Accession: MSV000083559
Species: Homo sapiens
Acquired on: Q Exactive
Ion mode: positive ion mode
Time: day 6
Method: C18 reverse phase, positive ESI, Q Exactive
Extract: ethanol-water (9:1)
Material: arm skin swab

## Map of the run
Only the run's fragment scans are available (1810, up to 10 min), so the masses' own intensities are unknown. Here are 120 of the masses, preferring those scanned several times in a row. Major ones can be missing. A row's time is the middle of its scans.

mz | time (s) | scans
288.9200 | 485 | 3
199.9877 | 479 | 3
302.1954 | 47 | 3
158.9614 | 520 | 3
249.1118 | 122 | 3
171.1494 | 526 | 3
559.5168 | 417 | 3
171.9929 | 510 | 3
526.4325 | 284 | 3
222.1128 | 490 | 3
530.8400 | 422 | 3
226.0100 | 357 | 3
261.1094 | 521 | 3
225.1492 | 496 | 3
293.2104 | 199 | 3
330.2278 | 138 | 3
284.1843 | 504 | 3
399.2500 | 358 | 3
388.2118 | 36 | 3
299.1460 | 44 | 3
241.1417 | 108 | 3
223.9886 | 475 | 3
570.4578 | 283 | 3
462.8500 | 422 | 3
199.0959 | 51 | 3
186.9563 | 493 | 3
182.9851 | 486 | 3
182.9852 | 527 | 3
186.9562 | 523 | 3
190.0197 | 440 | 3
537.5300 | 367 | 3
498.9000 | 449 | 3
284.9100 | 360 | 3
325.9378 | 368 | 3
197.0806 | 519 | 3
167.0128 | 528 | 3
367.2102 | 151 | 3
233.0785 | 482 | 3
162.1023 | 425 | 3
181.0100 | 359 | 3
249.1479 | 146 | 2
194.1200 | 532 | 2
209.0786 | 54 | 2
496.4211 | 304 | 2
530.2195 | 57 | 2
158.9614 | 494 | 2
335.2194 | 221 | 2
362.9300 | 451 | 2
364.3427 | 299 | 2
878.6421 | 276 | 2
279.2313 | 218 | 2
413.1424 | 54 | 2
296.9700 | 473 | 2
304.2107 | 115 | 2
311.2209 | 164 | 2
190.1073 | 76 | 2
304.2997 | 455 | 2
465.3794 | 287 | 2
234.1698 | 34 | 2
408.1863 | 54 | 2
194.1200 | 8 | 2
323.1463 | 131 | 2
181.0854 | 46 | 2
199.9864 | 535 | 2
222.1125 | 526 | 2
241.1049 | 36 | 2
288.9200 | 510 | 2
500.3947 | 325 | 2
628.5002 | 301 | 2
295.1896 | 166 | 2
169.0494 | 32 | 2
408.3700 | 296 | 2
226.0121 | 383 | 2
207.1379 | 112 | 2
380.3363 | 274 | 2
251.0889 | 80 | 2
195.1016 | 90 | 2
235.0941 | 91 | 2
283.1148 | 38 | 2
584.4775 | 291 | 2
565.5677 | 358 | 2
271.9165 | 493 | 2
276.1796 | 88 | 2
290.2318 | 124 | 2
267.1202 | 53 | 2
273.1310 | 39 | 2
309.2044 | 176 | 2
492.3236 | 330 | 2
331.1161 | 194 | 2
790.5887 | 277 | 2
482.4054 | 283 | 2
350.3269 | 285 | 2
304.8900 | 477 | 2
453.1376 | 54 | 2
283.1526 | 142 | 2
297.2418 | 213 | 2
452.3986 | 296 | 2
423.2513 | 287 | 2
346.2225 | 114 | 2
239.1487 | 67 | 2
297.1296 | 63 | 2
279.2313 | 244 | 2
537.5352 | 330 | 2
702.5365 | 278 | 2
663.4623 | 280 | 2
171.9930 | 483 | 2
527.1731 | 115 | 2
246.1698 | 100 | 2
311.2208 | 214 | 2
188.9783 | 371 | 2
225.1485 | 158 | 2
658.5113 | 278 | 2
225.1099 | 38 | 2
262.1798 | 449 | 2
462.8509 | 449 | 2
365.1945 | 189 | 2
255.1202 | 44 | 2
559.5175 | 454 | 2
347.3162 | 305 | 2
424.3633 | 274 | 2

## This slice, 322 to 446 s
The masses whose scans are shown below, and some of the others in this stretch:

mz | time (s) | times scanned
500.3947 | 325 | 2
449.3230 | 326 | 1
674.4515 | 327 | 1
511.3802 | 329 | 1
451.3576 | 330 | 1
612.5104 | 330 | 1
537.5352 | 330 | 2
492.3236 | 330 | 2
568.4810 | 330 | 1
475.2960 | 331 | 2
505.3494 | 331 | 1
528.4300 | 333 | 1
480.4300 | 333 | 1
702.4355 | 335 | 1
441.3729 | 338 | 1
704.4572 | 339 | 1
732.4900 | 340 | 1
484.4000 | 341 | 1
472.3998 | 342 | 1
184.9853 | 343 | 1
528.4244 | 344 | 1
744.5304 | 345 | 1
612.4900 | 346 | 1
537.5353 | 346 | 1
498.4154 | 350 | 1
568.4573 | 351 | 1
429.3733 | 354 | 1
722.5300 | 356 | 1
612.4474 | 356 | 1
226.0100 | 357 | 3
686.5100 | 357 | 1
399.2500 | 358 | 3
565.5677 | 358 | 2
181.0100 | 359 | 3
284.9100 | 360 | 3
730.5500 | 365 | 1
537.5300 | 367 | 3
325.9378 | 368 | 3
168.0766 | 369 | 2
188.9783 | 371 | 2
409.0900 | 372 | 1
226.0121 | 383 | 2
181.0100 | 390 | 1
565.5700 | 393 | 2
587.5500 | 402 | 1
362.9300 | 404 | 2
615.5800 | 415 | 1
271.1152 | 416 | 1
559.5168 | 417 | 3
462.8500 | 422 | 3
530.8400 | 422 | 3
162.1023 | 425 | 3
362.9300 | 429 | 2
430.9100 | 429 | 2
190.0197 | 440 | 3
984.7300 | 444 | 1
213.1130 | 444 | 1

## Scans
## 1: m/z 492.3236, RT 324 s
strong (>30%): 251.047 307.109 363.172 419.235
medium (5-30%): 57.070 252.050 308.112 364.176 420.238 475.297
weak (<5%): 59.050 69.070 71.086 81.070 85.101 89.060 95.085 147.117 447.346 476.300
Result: [M+NH4]+ of C28H43O4P; best candidate, uncertain: bis(2,4-ditert-butylphenyl) hydrogen phosphate, CC(C)(C)c1ccc(OP(=O)(O)Oc2ccc(C(C)(C)C)cc2C(C)(C)C)c(C(C)(C)C)c1.
Assigned peaks: 475.297 = C28H44O4P+; 419.235 = C24H36O4P+; 363.172 = C20H28O4P+; 307.109 = C16H20O4P+; 251.047 = C12H12O4P+; 57.070 = C4H9+
Structure candidates for C28H43O4P [M+NH4]+, most likely first: bis(2,4-ditert-butylphenyl) hydrogen phosphate, CC(C)(C)c1ccc(OP(=O)(O)Oc2ccc(C(C)(C)C)cc2C(C)(C)C)c(C(C)(C)C)c1 (64%); bis(2,6-ditert-butylphenyl) hydrogen phosphate, CC(C)(C)c1cccc(C(C)(C)C)c1OP(=O)(O)Oc1c(C(C)(C)C)cccc1C(C)(C)C (4%); bis(3,5-ditert-butylphenyl) hydrogen phosphate, CC(C)(C)c1cc(OP(=O)(O)Oc2cc(C(C)(C)C)cc(C(C)(C)C)c2)cc(C(C)(C)C)c1 (3%); not listed (29%)

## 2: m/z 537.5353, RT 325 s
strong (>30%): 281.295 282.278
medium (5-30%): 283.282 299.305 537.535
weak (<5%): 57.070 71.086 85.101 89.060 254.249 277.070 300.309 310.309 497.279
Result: Tentatively N-[2-(hexadecanoylamino)ethyl]hexadecanamide, CCCCCCCCCCCCCCCC(=O)NCCNC(=O)CCCCCCCCCCCCCCC or a related isomer (C34H68N2O2, [M+H]+). Class: Fatty Acyls.
Assigned peaks: 537.535 = precursor; 299.305 = C18H39N2O+; 282.278 = C18H36NO+; 281.295 = C18H37N2+

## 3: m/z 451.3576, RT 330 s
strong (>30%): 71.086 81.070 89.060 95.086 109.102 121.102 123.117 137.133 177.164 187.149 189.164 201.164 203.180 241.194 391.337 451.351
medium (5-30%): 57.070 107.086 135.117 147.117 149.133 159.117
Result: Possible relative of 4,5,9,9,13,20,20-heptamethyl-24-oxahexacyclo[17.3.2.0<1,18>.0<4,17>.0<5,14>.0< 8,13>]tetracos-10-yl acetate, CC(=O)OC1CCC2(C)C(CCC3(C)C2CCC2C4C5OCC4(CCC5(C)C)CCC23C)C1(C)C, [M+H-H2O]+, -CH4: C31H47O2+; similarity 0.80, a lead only. Precursor loses C2H4O2 to 391.337. By mass alone: 159.117 C12H15+, 149.133 C11H17+, 147.117 C11H15+, 137.133 C10H17+, 135.117 C10H15+, 123.117 C9H15+, 121.102 C9H13+, 109.102 C8H13+, 107.086 C8H11+, 95.086 C7H11+, 89.060 C4H9O2+, 81.070 C6H9+, 71.086 C5H11+, 57.070 C4H9+. Commonly read as 89.060 (polyethylene glycol unit), though other structures fit.

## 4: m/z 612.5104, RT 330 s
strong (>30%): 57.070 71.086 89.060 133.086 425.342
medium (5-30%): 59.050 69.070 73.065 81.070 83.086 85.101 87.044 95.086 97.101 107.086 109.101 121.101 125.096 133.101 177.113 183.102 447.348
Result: By mass alone: 133.101 C10H13+, 121.101 C9H13+, 109.101 C8H13+, 107.086 C8H11+, 97.101 C7H13+, 95.086 C7H11+, 89.060 C4H9O2+, 87.044 C4H7O2+, 85.101 C6H13+, 83.086 C6H11+, 81.070 C6H9+, 73.065 C4H9O+, 71.086 C5H11+, 69.070 C5H9+, 59.050 C3H7O+, 57.070 C4H9+. Commonly read as 89.060 (polyethylene glycol unit), though other structures fit.

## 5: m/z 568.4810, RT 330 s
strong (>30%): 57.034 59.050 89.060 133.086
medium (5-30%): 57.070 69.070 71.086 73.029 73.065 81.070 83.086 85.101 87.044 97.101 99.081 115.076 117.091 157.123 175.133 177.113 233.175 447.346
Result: Likely formula C30H62O8 ([M+NH4]+, ion C30H66NO8+).
Assigned peaks: 233.175 = C12H25O4+; 175.133 = C9H19O3+; 157.123 = C9H17O2+; 117.091 = C6H13O2+; 115.076 = C6H11O2+; 99.081 = C6H11O+; 97.101 = C7H13+; 87.044 = C4H7O2+; 85.101 = C6H13+; 83.086 = C6H11+; 81.070 = C6H9+; 73.065 = C4H9O+; 73.029 = C3H5O2+; 71.086 = C5H11+; 69.070 = C5H9+; 59.050 = C3H7O+; 57.070 = C4H9+; 57.034 = C3H5O+

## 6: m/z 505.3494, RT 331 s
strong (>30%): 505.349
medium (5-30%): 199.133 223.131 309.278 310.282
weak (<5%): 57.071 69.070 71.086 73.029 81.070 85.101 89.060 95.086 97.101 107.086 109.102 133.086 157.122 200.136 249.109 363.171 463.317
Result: Likely formula C28H50O6 ([M+Na]+, ion C28H50NaO6+). Another ion of the same compound would help confirm this.
Assigned peaks: 505.349 = precursor; 249.109 = C12H18NaO4+; 223.131 = C11H20NaO3+; 199.133 = C11H19O3+; 157.122 = C9H17O2+; 109.102 = C8H13+; 107.086 = C8H11+; 97.101 = C7H13+; 95.086 = C7H11+; 85.101 = C6H13+; 81.070 = C6H9+; 73.029 = C3H5O2+; 71.086 = C5H11+; 69.070 = C5H9+; 57.071 = C4H9+

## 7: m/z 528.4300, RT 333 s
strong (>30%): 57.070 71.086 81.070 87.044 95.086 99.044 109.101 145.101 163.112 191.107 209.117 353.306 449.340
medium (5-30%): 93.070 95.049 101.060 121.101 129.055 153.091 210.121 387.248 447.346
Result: Tentative composition C30H58NO6+.
Assigned peaks: 447.346 = C28H47O4+; 353.306 = C22H41O3+; 209.117 = C12H17O3+; 191.107 = C12H15O2+; 163.112 = C11H15O+; 153.091 = C9H13O2+; 145.101 = C11H13+; 129.055 = C6H9O3+; 121.101 = C9H13+; 109.101 = C8H13+; 101.060 = C5H9O2+; 99.044 = C5H7O2+; 95.086 = C7H11+; 95.049 = C6H7O+; 93.070 = C7H9+; 87.044 = C4H7O2+; 81.070 = C6H9+; 71.086 = C5H11+; 57.070 = C4H9+

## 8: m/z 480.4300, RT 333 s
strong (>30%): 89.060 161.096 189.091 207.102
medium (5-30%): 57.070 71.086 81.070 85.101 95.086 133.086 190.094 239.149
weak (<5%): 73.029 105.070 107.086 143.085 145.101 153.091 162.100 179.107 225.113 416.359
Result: By mass alone: 95.086 C7H11+, 89.060 C4H9O2+, 85.101 C6H13+, 81.070 C6H9+, 71.086 C5H11+, 57.070 C4H9+. Commonly read as 89.060 (polyethylene glycol unit), though other structures fit.

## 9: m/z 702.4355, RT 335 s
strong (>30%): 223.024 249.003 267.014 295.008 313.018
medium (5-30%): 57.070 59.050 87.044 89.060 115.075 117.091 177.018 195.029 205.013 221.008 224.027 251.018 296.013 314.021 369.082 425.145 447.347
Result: Ranked ion formulas (unconfirmed): C36H65NO10P+ 0.27. By mass alone: 89.060 C4H9O2+, 87.044 C4H7O2+, 59.050 C3H7O+, 57.070 C4H9+.

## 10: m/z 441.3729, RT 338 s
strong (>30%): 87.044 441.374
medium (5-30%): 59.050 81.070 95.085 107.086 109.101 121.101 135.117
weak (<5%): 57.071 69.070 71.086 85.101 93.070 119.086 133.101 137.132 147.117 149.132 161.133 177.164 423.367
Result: Tentative composition C30H49O2+. A better scan would help confirm this.
Assigned peaks: 441.374 = precursor; 177.164 = C13H21+; 161.133 = C12H17+; 149.132 = C11H17+; 147.117 = C11H15+; 137.132 = C10H17+; 135.117 = C10H15+; 133.101 = C10H13+; 121.101 = C9H13+; 119.086 = C9H11+; 109.101 = C8H13+; 107.086 = C8H11+; 95.085 = C7H11+; 93.070 = C7H9+; 87.044 = C4H7O2+; 85.101 = C6H13+; 81.070 = C6H9+; 71.086 = C5H11+; 69.070 = C5H9+; 59.050 = C3H7O+; 57.071 = C4H9+

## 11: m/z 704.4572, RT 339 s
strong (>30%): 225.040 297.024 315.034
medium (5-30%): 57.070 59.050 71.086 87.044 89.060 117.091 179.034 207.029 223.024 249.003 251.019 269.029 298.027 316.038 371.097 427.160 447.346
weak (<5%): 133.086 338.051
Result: By mass alone: 89.060 C4H9O2+, 87.044 C4H7O2+, 71.086 C5H11+, 59.050 C3H7O+, 57.070 C4H9+.

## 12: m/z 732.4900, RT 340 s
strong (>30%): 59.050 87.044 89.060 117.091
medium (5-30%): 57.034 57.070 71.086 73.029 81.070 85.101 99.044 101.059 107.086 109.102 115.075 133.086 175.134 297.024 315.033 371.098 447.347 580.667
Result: Ranked ion formulas (unconfirmed): C38H70NO12+ 0.14. By mass alone: 109.102 C8H13+, 107.086 C8H11+, 89.060 C4H9O2+, 87.044 C4H7O2+, 85.101 C6H13+, 81.070 C6H9+, 73.029 C3H5O2+, 71.086 C5H11+, 59.050 C3H7O+, 57.070 C4H9+, 57.034 C3H5O+. Commonly read as 89.060 (polyethylene glycol unit), though other structures fit.

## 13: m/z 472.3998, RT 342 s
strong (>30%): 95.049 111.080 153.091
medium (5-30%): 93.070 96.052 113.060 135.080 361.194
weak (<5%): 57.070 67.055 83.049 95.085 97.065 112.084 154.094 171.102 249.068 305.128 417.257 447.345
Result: Likely formula C27H50O5 ([M+NH4]+, ion C27H54NO5+). A better scan would help confirm this.
Assigned peaks: 153.091 = C9H13O2+; 135.080 = C9H11O+; 113.060 = C6H9O2+; 111.080 = C7H11O+; 95.049 = C6H7O+; 93.070 = C7H9+; 83.049 = C5H7O+

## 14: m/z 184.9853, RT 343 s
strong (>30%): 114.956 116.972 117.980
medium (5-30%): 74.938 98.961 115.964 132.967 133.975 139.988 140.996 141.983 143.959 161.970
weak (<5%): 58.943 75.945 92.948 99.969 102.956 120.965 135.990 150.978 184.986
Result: Reads as inorganic or metal-containing ion.

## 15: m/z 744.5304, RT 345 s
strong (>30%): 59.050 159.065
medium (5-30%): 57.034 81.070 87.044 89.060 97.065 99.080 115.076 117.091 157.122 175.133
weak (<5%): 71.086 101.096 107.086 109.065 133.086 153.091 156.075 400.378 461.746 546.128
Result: By mass alone: 115.076 C6H11O2+, 89.060 C4H9O2+, 87.044 C4H7O2+, 81.070 C6H9+, 59.050 C3H7O+, 57.034 C3H5O+.

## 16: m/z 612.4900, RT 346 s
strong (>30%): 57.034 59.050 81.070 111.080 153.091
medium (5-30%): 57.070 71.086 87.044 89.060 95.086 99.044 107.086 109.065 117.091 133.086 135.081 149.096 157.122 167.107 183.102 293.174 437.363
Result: By mass alone: 133.086 C6H13O3+, 117.091 C6H13O2+, 107.086 C8H11+, 95.086 C7H11+, 89.060 C4H9O2+, 87.044 C4H7O2+, 81.070 C6H9+, 71.086 C5H11+, 59.050 C3H7O+, 57.070 C4H9+, 57.034 C3H5O+. Commonly read as 133.086 (polyethylene glycol unit), 89.060 (polyethylene glycol unit), though other structures fit.

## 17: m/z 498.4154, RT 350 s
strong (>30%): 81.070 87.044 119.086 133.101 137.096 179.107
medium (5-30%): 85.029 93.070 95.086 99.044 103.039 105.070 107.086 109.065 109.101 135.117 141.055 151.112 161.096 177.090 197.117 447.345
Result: Tentative composition C29H56NO5+.
Assigned peaks: 197.117 = C11H17O3+; 179.107 = C11H15O2+; 177.090 = C11H13O2+; 161.096 = C11H13O+; 151.112 = C10H15O+; 141.055 = C7H9O3+; 137.096 = C9H13O+; 135.117 = C10H15+; 133.101 = C10H13+; 119.086 = C9H11+; 109.101 = C8H13+; 109.065 = C7H9O+; 107.086 = C8H11+; 105.070 = C8H9+; 103.039 = C4H7O3+; 99.044 = C5H7O2+; 95.086 = C7H11+; 93.070 = C7H9+; 87.044 = C4H7O2+; 85.029 = C4H5O2+; 81.070 = C6H9+

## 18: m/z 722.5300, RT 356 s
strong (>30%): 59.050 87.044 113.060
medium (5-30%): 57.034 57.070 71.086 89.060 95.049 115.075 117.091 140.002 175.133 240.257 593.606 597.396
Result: Ranked ion formulas (unconfirmed): C40H72N3O8+ 0.09. By mass alone: 95.049 C6H7O+, 89.060 C4H9O2+, 87.044 C4H7O2+, 71.086 C5H11+, 59.050 C3H7O+, 57.070 C4H9+, 57.034 C3H5O+. Commonly read as 89.060 (polyethylene glycol unit), though other structures fit.

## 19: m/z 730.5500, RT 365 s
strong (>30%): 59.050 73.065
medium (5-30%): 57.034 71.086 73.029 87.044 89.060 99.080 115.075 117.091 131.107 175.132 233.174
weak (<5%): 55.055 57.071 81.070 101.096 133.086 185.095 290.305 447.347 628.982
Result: Ranked ion formulas (unconfirmed): C40H76NO10+ 0.12. By mass alone: 131.107 C7H15O2+, 89.060 C4H9O2+, 87.044 C4H7O2+, 73.065 C4H9O+, 73.029 C3H5O2+, 71.086 C5H11+, 59.050 C3H7O+, 57.034 C3H5O+.

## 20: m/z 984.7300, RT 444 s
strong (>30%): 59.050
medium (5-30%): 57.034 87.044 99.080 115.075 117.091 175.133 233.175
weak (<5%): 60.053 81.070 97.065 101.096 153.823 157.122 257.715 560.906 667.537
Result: By mass alone: 87.044 C4H7O2+, 59.050 C3H7O+, 57.034 C3H5O+.

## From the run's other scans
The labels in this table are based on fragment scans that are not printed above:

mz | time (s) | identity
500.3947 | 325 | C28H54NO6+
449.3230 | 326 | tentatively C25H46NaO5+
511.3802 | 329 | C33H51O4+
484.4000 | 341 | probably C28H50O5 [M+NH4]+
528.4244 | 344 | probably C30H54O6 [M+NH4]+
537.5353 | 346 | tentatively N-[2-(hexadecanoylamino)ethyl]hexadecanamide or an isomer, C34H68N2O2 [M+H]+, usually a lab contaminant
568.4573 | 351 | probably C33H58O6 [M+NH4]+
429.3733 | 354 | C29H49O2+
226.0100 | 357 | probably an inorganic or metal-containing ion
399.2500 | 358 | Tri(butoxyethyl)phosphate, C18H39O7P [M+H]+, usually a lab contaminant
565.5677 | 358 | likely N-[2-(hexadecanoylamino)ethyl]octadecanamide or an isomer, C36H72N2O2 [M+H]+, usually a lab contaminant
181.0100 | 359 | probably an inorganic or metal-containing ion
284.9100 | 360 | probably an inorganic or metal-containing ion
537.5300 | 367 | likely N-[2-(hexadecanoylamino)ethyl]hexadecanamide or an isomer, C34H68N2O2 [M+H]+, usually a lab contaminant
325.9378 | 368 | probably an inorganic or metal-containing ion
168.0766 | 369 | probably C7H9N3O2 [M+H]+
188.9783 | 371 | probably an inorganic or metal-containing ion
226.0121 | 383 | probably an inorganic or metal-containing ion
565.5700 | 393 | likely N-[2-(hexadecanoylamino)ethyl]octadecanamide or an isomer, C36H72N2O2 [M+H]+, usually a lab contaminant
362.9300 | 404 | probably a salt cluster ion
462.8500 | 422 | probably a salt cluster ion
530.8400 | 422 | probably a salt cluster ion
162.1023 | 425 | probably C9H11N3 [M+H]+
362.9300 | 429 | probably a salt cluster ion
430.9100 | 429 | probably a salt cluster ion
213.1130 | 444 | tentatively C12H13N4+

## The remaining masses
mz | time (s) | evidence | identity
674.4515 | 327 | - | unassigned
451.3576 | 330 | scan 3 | unassigned
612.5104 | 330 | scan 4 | unassigned
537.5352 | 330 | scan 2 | tentatively N-[2-(hexadecanoylamino)ethyl]hexadecanamide or an isomer, C34H68N2O2 [M+H]+, usually a lab contaminant
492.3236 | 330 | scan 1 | tentatively bis(2,4-ditert-butylphenyl) hydrogen phosphate, C28H43O4P [M+NH4]+, usually a lab contaminant
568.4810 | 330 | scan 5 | probably C30H62O8 [M+NH4]+
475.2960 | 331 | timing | probably [M+H]+ of the molecule that gives 492.3236 (C28H43O4P), usually a lab contaminant
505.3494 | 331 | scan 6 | probably C28H50O6 [M+Na]+
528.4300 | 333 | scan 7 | tentatively C30H58NO6+
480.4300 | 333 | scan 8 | unassigned
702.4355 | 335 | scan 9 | unassigned
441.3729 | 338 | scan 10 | tentatively C30H49O2+
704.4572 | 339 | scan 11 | unassigned
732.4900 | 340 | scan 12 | unassigned
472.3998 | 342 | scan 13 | probably C27H50O5 [M+NH4]+
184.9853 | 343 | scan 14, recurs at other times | probably an inorganic or metal-containing ion (perhaps background, or a peak's tail)
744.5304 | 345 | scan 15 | unassigned
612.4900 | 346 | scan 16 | unassigned
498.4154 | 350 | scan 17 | tentatively C29H56NO5+
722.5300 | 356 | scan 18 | unassigned
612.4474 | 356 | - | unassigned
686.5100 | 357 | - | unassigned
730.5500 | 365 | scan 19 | unassigned
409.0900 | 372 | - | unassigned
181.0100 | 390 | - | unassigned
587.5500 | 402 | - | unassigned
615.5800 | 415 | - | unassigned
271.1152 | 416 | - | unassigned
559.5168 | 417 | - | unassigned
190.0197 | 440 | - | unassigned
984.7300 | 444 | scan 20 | unassigned

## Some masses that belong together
- At 330 s, 2 masses probably come from one molecule, tentatively bis(2,4-ditert-butylphenyl) hydrogen phosphate (C28H43O4P), usually a lab contaminant: 492.3236 [M+NH4]+ and 475.2960 [M+H]+.